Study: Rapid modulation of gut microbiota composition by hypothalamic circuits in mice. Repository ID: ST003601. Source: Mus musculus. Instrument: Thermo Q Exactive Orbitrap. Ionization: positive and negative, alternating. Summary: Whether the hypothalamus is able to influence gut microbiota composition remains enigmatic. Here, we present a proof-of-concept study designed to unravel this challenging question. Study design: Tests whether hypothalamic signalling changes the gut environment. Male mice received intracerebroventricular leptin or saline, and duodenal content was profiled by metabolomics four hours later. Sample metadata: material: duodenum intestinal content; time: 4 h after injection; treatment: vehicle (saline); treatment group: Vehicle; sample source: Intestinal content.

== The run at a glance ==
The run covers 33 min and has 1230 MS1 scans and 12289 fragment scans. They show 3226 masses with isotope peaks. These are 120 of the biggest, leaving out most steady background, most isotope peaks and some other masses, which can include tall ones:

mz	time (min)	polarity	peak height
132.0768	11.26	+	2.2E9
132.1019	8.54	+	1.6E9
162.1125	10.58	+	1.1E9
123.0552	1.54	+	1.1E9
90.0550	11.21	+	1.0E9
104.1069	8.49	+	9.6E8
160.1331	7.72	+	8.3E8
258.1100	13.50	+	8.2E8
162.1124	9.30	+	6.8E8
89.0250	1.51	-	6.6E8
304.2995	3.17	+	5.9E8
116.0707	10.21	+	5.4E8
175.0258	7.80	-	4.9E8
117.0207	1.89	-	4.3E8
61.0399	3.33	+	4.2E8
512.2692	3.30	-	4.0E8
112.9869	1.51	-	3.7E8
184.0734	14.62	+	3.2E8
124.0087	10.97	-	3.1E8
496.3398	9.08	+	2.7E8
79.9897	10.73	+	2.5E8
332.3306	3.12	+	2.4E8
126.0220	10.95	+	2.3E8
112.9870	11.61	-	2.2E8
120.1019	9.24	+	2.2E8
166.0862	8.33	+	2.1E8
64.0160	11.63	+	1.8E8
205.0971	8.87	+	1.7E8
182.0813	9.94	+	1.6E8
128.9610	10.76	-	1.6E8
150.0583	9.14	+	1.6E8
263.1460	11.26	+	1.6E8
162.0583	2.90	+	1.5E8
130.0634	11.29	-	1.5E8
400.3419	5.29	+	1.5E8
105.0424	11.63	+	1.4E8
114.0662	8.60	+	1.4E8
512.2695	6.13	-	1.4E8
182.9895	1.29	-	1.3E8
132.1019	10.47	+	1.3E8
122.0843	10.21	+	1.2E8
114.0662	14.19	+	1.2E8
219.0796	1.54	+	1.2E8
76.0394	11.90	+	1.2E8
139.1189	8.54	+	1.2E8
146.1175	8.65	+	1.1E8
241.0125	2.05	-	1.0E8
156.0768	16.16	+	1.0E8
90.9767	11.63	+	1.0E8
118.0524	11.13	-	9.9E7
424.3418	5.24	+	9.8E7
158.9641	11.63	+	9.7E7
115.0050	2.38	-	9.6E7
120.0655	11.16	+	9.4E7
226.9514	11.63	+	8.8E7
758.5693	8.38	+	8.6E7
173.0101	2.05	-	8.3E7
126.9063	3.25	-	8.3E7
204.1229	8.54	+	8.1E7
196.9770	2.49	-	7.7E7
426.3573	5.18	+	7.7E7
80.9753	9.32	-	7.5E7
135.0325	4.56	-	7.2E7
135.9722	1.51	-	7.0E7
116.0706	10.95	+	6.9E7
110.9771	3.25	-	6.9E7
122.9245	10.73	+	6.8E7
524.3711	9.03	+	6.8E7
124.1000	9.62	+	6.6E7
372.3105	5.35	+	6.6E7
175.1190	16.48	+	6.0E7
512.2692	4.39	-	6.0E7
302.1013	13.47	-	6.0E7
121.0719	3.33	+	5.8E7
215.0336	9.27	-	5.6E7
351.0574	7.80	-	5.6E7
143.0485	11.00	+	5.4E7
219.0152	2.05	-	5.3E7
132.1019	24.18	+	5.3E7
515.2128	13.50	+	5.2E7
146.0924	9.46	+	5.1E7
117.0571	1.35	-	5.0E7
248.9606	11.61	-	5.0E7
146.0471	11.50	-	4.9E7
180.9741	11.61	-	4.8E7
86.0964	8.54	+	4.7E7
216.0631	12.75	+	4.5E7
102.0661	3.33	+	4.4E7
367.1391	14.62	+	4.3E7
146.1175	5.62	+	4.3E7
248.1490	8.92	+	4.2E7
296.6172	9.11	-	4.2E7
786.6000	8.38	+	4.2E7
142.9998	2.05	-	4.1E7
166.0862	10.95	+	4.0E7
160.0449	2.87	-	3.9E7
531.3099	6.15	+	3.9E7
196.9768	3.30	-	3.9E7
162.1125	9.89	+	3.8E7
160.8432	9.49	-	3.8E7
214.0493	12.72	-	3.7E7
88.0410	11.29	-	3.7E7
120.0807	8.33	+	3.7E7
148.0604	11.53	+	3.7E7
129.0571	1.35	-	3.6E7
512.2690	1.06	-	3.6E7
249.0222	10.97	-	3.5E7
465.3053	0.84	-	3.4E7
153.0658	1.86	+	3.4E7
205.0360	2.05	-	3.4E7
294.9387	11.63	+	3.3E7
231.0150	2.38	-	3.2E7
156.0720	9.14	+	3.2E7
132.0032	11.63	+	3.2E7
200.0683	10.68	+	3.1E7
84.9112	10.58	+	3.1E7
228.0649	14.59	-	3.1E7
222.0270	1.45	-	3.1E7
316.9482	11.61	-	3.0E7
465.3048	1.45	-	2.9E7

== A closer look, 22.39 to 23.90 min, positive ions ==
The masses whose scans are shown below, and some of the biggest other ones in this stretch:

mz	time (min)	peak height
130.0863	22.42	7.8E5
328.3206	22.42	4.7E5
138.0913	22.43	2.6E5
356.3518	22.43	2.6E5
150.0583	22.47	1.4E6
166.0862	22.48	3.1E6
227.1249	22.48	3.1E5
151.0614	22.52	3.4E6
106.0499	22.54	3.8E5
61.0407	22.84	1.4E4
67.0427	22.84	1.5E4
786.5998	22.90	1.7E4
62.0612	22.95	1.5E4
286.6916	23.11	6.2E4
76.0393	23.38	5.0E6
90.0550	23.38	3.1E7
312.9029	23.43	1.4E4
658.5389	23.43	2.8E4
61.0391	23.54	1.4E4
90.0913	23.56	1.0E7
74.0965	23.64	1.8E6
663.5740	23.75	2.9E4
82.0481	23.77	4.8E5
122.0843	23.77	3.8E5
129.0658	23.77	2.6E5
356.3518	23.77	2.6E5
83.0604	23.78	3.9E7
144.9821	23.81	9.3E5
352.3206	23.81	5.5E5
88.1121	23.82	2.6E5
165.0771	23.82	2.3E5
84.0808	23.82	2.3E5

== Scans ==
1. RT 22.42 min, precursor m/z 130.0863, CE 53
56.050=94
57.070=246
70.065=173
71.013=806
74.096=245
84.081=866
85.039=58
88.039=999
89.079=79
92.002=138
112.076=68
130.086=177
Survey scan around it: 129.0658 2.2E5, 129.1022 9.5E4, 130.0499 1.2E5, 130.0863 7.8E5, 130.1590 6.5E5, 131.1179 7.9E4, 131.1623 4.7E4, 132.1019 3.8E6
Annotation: Ion C6H12NO2+, likely [M+H]+ of C6H11NO2; structure open.
Peaks: 130.086: C6H12NO2+ precursor; 112.076: C6H10NO+; 88.039: C3H6NO2+; 84.081: C5H10N+; 74.096: C4H12N+; 71.013: C3H3O2+; 70.065: C4H8N+; 57.070: C4H9+; 56.050: C3H6N+
Possible structures for C6H11NO2 [M+H]+ (probability): Pipecolic acid, O=C(O)C1CCCCN1: 0.33; 2-iminohexanoic acid, CCCCC(=N)C(=O)O: 0.04; something else: 0.63

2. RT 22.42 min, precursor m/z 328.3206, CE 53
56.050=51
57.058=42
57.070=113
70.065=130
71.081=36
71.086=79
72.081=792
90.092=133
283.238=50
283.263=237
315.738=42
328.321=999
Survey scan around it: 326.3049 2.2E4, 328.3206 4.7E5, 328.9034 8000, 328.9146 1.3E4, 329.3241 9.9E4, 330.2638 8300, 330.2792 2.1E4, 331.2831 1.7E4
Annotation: Ion C20H42NO2+, likely [M+H]+ of C20H41NO2; structure open. Likely class: Fatty Acyls.
Peaks: 328.321: C20H42NO2+ precursor; 283.263: C18H35O2+; 90.092: C4H12NO+; 72.081: C4H10N+; 71.086: C5H11+; 70.065: C4H8N+; 57.070: C4H9+; 56.050: C3H6N+
Possible structures for C20H41NO2 [M+H]+ (probability): 2-(dimethylamino)ethyl hexadecanoate, CCCCCCCCCCCCCCCC(=O)OCCN(C)C: 0.16; 1-(dimethylamino)ethyl hexadecanoate, CCCCCCCCCCCCCCCC(=O)OC(C)N(C)C: 0.09; something else: 0.75

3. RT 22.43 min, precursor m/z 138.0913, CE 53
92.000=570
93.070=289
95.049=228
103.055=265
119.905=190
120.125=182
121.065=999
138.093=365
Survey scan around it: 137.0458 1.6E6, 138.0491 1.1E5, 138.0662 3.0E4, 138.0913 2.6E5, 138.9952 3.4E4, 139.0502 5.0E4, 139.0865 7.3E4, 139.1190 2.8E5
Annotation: The ion is C8H12NO+.
Peaks: 138.093: C8H12NO+ precursor; 121.065: C8H9O+; 103.055: C8H7+; 95.049: C6H7O+; 93.070: C7H9+

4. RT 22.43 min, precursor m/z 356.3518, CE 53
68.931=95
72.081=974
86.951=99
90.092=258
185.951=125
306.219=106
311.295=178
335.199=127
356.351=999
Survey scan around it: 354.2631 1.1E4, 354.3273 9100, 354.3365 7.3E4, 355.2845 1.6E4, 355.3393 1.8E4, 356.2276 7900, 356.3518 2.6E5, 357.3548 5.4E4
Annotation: The ion is C22H46NO2+.
Peaks: 356.351: C22H46NO2+ precursor; 311.295: C20H39O2+; 90.092: C4H12NO+; 72.081: C4H10N+
Possible structures for C22H45NO2 [M+H]+ (probability): 2-(dimethylamino)ethyl octadecanoate, CCCCCCCCCCCCCCCCCC(=O)OCCN(C)C: 0.21; 4-aminobutyl octadecanoate, CCCCCCCCCCCCCCCCCC(=O)OCCCCN: 0.03; something else: 0.76

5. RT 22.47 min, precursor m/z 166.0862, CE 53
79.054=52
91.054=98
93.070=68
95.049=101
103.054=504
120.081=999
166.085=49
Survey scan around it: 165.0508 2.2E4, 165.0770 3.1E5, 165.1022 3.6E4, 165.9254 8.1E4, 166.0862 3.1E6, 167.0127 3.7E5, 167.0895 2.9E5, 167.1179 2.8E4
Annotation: C9H11NO2, seen as [M+H]+. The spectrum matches Phenylalanine, NC(Cc1ccccc1)C(=O)O (MSI level 2). (Carboxylic acids and derivatives).
Peaks: 166.085: C9H12NO2+ precursor; 120.081: C8H10N+ phenylalanine immonium; 103.054: C8H7+; 95.049: C6H7O+; 93.070: C7H9+; 91.054: C7H7+ benzyl/tropylium; 79.054: C6H7+

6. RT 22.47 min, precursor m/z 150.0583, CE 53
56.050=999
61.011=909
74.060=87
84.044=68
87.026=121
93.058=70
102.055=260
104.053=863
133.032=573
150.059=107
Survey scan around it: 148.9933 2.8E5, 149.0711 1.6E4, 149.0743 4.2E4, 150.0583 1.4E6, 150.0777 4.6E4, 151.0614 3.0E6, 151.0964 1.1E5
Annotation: Level 2: Methionine | C5H11NO2S | [M+H]+ | CSCCC(N)C(=O)O. Compound class: Organic acids and derivatives / Carboxylic acids and derivatives.
Peaks: 150.059: C5H12NO2S+ precursor; 133.032: C5H9O2S+; 104.053: C4H10NS+; 102.055: C4H8NO2+; 87.026: C4H7S+; 84.044: C4H6NO+; 74.060: C3H8NO+; 61.011: C2H5S+; 56.050: C3H6N+

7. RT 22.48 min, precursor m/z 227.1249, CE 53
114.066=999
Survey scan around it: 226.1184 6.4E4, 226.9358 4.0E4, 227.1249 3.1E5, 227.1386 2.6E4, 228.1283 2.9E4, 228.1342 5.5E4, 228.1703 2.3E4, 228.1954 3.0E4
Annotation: The ion is C8H15N6O2+.
Peaks: 114.066: C4H8N3O+

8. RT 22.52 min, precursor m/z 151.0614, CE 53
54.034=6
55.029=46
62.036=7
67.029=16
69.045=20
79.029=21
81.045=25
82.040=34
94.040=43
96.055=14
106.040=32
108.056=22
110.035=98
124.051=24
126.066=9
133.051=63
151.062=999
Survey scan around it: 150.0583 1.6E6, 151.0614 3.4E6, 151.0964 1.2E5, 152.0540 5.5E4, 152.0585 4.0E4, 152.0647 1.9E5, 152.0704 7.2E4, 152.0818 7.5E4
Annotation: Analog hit: Hypoxanthine | O=c1[nH]cnc2[nH]cnc12 | [M+H]+ | delta +14.0157 | +CH2. Likely C6H6N4O, observed as [M+H]+. The scaffold is a hypothesis.
Peaks: 151.062: C6H7N4O+ precursor; 133.051: C6H5N4+; 124.051: C5H6N3O+; 110.035: C4H4N3O+; 108.056: C5H6N3+; 106.040: C5H4N3+; 96.055: C4H6N3+; 94.040: C4H4N3+; 82.040: C3H4N3+; 81.045: C4H5N2+; 79.029: C4H3N2+; 69.045: C3H5N2+; 67.029: C3H3N2+; 55.029: C2H3N2+; 54.034: C3H4N+

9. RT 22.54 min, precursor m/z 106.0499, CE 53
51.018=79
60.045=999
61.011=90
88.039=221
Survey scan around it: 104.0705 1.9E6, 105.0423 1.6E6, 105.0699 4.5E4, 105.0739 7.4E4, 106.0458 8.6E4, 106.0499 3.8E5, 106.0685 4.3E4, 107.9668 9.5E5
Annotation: [M+H]+ of C3H7NO3, probably SERINE, NC(CO)C(=O)O.
Peaks: 88.039: C3H6NO2+; 60.045: C2H6NO+
Possible structures for C3H7NO3 [M+H]+ (probability): SERINE, NC(CO)C(=O)O: 0.78; something else: 0.22

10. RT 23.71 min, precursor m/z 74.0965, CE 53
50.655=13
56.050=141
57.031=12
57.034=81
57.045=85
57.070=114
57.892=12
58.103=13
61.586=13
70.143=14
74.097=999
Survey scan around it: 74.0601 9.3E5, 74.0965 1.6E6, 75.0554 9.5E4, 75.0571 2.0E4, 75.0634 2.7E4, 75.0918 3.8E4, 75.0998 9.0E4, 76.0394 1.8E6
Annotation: The ion is C4H12N+.

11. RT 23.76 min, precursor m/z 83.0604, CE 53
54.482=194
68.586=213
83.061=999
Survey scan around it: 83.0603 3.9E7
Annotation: The ion is C4H7N2+. This scan alone may not settle the call.

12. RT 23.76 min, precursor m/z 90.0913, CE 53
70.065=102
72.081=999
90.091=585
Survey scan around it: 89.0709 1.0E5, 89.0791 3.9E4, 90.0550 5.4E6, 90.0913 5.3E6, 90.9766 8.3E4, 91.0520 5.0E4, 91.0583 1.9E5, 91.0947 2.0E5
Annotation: [M+H]+ of C4H11NO, probably Dimethylethanolamine, CN(C)CCO. Likely class: Organonitrogen compounds. The spectrum may be mixed.
Peaks: 90.091: C4H12NO+ precursor; 72.081: C4H10N+
Possible structures for C4H11NO [M+H]+ (probability): Dimethylethanolamine, CN(C)CCO: 0.77; something else: 0.23

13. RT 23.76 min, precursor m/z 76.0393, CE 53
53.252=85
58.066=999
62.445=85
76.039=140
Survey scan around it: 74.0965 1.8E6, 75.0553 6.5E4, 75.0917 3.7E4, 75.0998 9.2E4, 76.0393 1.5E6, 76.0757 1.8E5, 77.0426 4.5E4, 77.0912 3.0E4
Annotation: The ion is C2H6NO2+. This scan alone may not settle the call. Much of the strong signal is not assigned to this ion.

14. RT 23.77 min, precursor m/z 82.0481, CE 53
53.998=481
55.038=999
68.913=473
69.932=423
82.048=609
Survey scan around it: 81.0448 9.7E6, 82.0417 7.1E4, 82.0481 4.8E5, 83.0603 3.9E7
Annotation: The ion is C4H5N2+. What was isolated is the M+1 isotope of that ion.

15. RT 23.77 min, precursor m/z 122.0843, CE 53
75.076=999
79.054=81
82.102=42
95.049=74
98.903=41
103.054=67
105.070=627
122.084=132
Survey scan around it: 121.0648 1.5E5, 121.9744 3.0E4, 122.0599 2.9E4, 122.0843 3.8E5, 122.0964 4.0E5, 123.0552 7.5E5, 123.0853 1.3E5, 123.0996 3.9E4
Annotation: Fragments with one fitting formula: 79.054 C6H7+. No formula scored well. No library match. The spectrum may be mixed.

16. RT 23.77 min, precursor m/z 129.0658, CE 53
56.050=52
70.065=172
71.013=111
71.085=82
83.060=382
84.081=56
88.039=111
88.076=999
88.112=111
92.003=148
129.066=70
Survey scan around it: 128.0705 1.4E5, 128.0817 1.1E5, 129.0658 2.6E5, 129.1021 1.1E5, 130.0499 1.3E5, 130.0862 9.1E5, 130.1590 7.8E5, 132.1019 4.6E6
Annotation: Ion C5H9N2O2+, likely [M+H]+ of C5H8N2O2; structure open. Much of the strong signal is not assigned to this ion.

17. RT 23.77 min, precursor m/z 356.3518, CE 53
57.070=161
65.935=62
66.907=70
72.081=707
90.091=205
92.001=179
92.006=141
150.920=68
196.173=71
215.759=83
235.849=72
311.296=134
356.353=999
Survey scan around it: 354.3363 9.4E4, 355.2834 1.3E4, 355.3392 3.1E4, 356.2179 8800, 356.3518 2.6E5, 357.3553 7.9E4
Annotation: Ion C22H46NO2+, likely [M+H]+ of C22H45NO2; structure open. This scan alone may not settle the call.
Peaks: 356.353: C22H46NO2+ precursor; 90.091: C4H12NO+; 72.081: C4H10N+; 57.070: C4H9+
Possible structures for C22H45NO2 [M+H]+ (probability): 2-(dimethylamino)ethyl octadecanoate, CCCCCCCCCCCCCCCCCC(=O)OCCN(C)C: 0.19; something else: 0.81

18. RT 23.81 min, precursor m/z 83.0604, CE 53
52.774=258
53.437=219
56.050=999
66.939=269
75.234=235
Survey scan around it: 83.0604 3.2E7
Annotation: Ion C4H7N2+, likely [M+H]+ of C4H6N2; structure open. This scan alone may not settle the call.
Peaks: 56.050: C3H6N+
Possible structures for C4H6N2 [M+H]+ (probability): Fomepizole, Cc1cn[nH]c1: 0.13; 1-Methylimidazole, Cn1ccnc1: 0.04; something else: 0.83

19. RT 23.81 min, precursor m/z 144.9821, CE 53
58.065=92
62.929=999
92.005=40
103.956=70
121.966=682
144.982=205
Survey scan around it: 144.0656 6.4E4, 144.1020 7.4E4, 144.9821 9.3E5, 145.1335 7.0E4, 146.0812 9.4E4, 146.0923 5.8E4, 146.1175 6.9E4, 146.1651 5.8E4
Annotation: Reads as inorganic or metal-containing ion.

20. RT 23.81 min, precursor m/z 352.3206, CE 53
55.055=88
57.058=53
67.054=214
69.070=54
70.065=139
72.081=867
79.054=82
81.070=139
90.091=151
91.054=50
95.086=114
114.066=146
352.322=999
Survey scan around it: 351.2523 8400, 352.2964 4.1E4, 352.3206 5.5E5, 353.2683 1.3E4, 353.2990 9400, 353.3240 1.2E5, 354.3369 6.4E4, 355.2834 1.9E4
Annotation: [M+H]+ of C22H41NO2; a weak lead is 2-(dimethylamino)ethyl (9Z,12Z)-octadeca-9,12-dienoate, CCCCCC=CCC=CCCCCCCCC(=O)OCCN(C)C or something close to it. Likely class: Fatty Acyls.
Peaks: 352.322: C22H42NO2+ precursor; 95.086: C7H11+; 91.054: C7H7+; 90.091: C4H12NO+; 81.070: C6H9+; 79.054: C6H7+; 72.081: C4H10N+; 70.065: C4H8N+; 69.070: C5H9+; 67.054: C5H7+; 55.055: C4H7+

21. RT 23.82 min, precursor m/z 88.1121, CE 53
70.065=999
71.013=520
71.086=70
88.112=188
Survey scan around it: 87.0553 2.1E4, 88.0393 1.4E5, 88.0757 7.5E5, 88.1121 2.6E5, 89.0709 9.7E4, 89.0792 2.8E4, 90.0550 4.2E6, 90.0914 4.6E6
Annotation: The ion is C5H14N+. The spectrum may be mixed.

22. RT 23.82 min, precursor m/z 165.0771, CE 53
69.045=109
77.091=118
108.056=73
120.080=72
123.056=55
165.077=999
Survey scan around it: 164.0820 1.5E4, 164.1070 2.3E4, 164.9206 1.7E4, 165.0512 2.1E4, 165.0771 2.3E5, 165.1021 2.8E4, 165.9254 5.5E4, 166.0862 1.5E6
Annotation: Ion C7H9N4O+, likely [M+H]+ of C7H8N4O; structure open. Likely class: Imidazopyrimidines. This scan alone may not settle the call.
Peaks: 165.077: C7H9N4O+ precursor; 123.056: C6H7N2O+; 108.056: C5H6N3+; 69.045: C3H5N2+
Possible structures for C7H8N4O [M+H]+ (probability): 6H-purin-6-one, 1,9-dihydro-1,9-dimethyl-, Cn1cnc2c(ncn2C)c1=O: 0.25; 1,7-dimethylpurin-6-one, Cn1cnc2ncn(C)c2c1=O: 0.17; something else: 0.58

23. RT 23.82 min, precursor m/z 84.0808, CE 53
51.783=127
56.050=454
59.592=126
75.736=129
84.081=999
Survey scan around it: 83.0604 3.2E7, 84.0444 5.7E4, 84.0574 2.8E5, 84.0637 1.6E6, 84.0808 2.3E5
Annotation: Ion C5H10N+, likely [M+H]+ of C5H9N; structure open. This scan alone may not settle the call. The spectrum may be mixed.
Peaks: 84.081: C5H10N+ precursor; 56.050: C3H6N+
Possible structures for C5H9N [M+H]+ (probability): Pentanenitrile, CCCCC#N: 0.13; something else: 0.87

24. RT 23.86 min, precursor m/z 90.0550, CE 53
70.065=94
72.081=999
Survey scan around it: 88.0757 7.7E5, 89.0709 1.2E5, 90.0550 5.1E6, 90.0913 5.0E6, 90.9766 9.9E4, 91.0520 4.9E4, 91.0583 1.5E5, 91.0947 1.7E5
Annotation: The ion is C3H8NO2+. Much of the strong signal is not assigned to this ion. The spectrum may be mixed.

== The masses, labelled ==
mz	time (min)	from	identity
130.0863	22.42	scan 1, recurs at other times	probably C6H11NO2 [M+H]+ (perhaps background, or a peak's tail)
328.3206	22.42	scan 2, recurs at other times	probably C20H41NO2 [M+H]+ (perhaps background, or a peak's tail)
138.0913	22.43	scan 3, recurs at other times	C8H12NO+ (perhaps background, or a peak's tail)
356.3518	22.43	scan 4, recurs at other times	C22H46NO2+ (perhaps background, or a peak's tail)
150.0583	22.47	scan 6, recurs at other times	putatively Methionine, C5H11NO2S [M+H]+ (perhaps background, or a peak's tail)
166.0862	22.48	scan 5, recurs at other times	putatively Phenylalanine, C9H11NO2 [M+H]+ (perhaps background, or a peak's tail)
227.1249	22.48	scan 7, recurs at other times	C8H15N6O2+ (perhaps background, or a peak's tail)
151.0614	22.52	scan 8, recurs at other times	probably C6H6N4O [M+H]+ (perhaps background, or a peak's tail)
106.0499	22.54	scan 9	likely SERINE, C3H7NO3 [M+H]+
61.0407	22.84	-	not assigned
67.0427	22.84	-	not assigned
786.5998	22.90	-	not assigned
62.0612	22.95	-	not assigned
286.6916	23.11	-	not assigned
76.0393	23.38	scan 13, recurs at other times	probably C2H6NO2+ (the spectrum may be mixed) (perhaps background, or a peak's tail)
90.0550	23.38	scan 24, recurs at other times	probably C3H8NO2+ (the spectrum may be mixed) (perhaps background, or a peak's tail)
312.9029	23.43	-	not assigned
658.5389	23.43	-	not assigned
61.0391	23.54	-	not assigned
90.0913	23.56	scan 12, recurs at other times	likely Dimethylethanolamine, C4H11NO [M+H]+ (the spectrum may be mixed) (perhaps background, or a peak's tail)
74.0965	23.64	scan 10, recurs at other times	probably C4H12N+ (perhaps background, or a peak's tail)
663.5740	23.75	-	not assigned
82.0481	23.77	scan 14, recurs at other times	perhaps an isotope peak of C4H5N2+ (perhaps background, or a peak's tail)
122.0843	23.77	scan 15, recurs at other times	not assigned (perhaps background, or a peak's tail)
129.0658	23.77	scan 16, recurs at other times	probably C5H8N2O2 [M+H]+ (the spectrum may be mixed) (perhaps background, or a peak's tail)
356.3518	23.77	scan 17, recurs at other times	probably C22H45NO2 [M+H]+ (perhaps background, or a peak's tail)
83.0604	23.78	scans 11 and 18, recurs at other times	probably C4H6N2 [M+H]+ (perhaps background, or a peak's tail)
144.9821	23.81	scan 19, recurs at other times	probably an inorganic or metal-containing ion (perhaps background, or a peak's tail)
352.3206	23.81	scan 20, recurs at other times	tentatively 2-(dimethylamino)ethyl (9Z,12Z)-octadeca-9,12-dienoate or an isomer, C22H41NO2 [M+H]+ (perhaps background, or a peak's tail)
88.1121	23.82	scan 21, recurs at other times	probably C5H14N+ (the spectrum may be mixed) (perhaps background, or a peak's tail)
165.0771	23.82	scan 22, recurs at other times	probably C7H8N4O [M+H]+ (perhaps background, or a peak's tail)
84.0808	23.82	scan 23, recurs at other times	probably C5H9N [M+H]+ (the spectrum may be mixed) (perhaps background, or a peak's tail)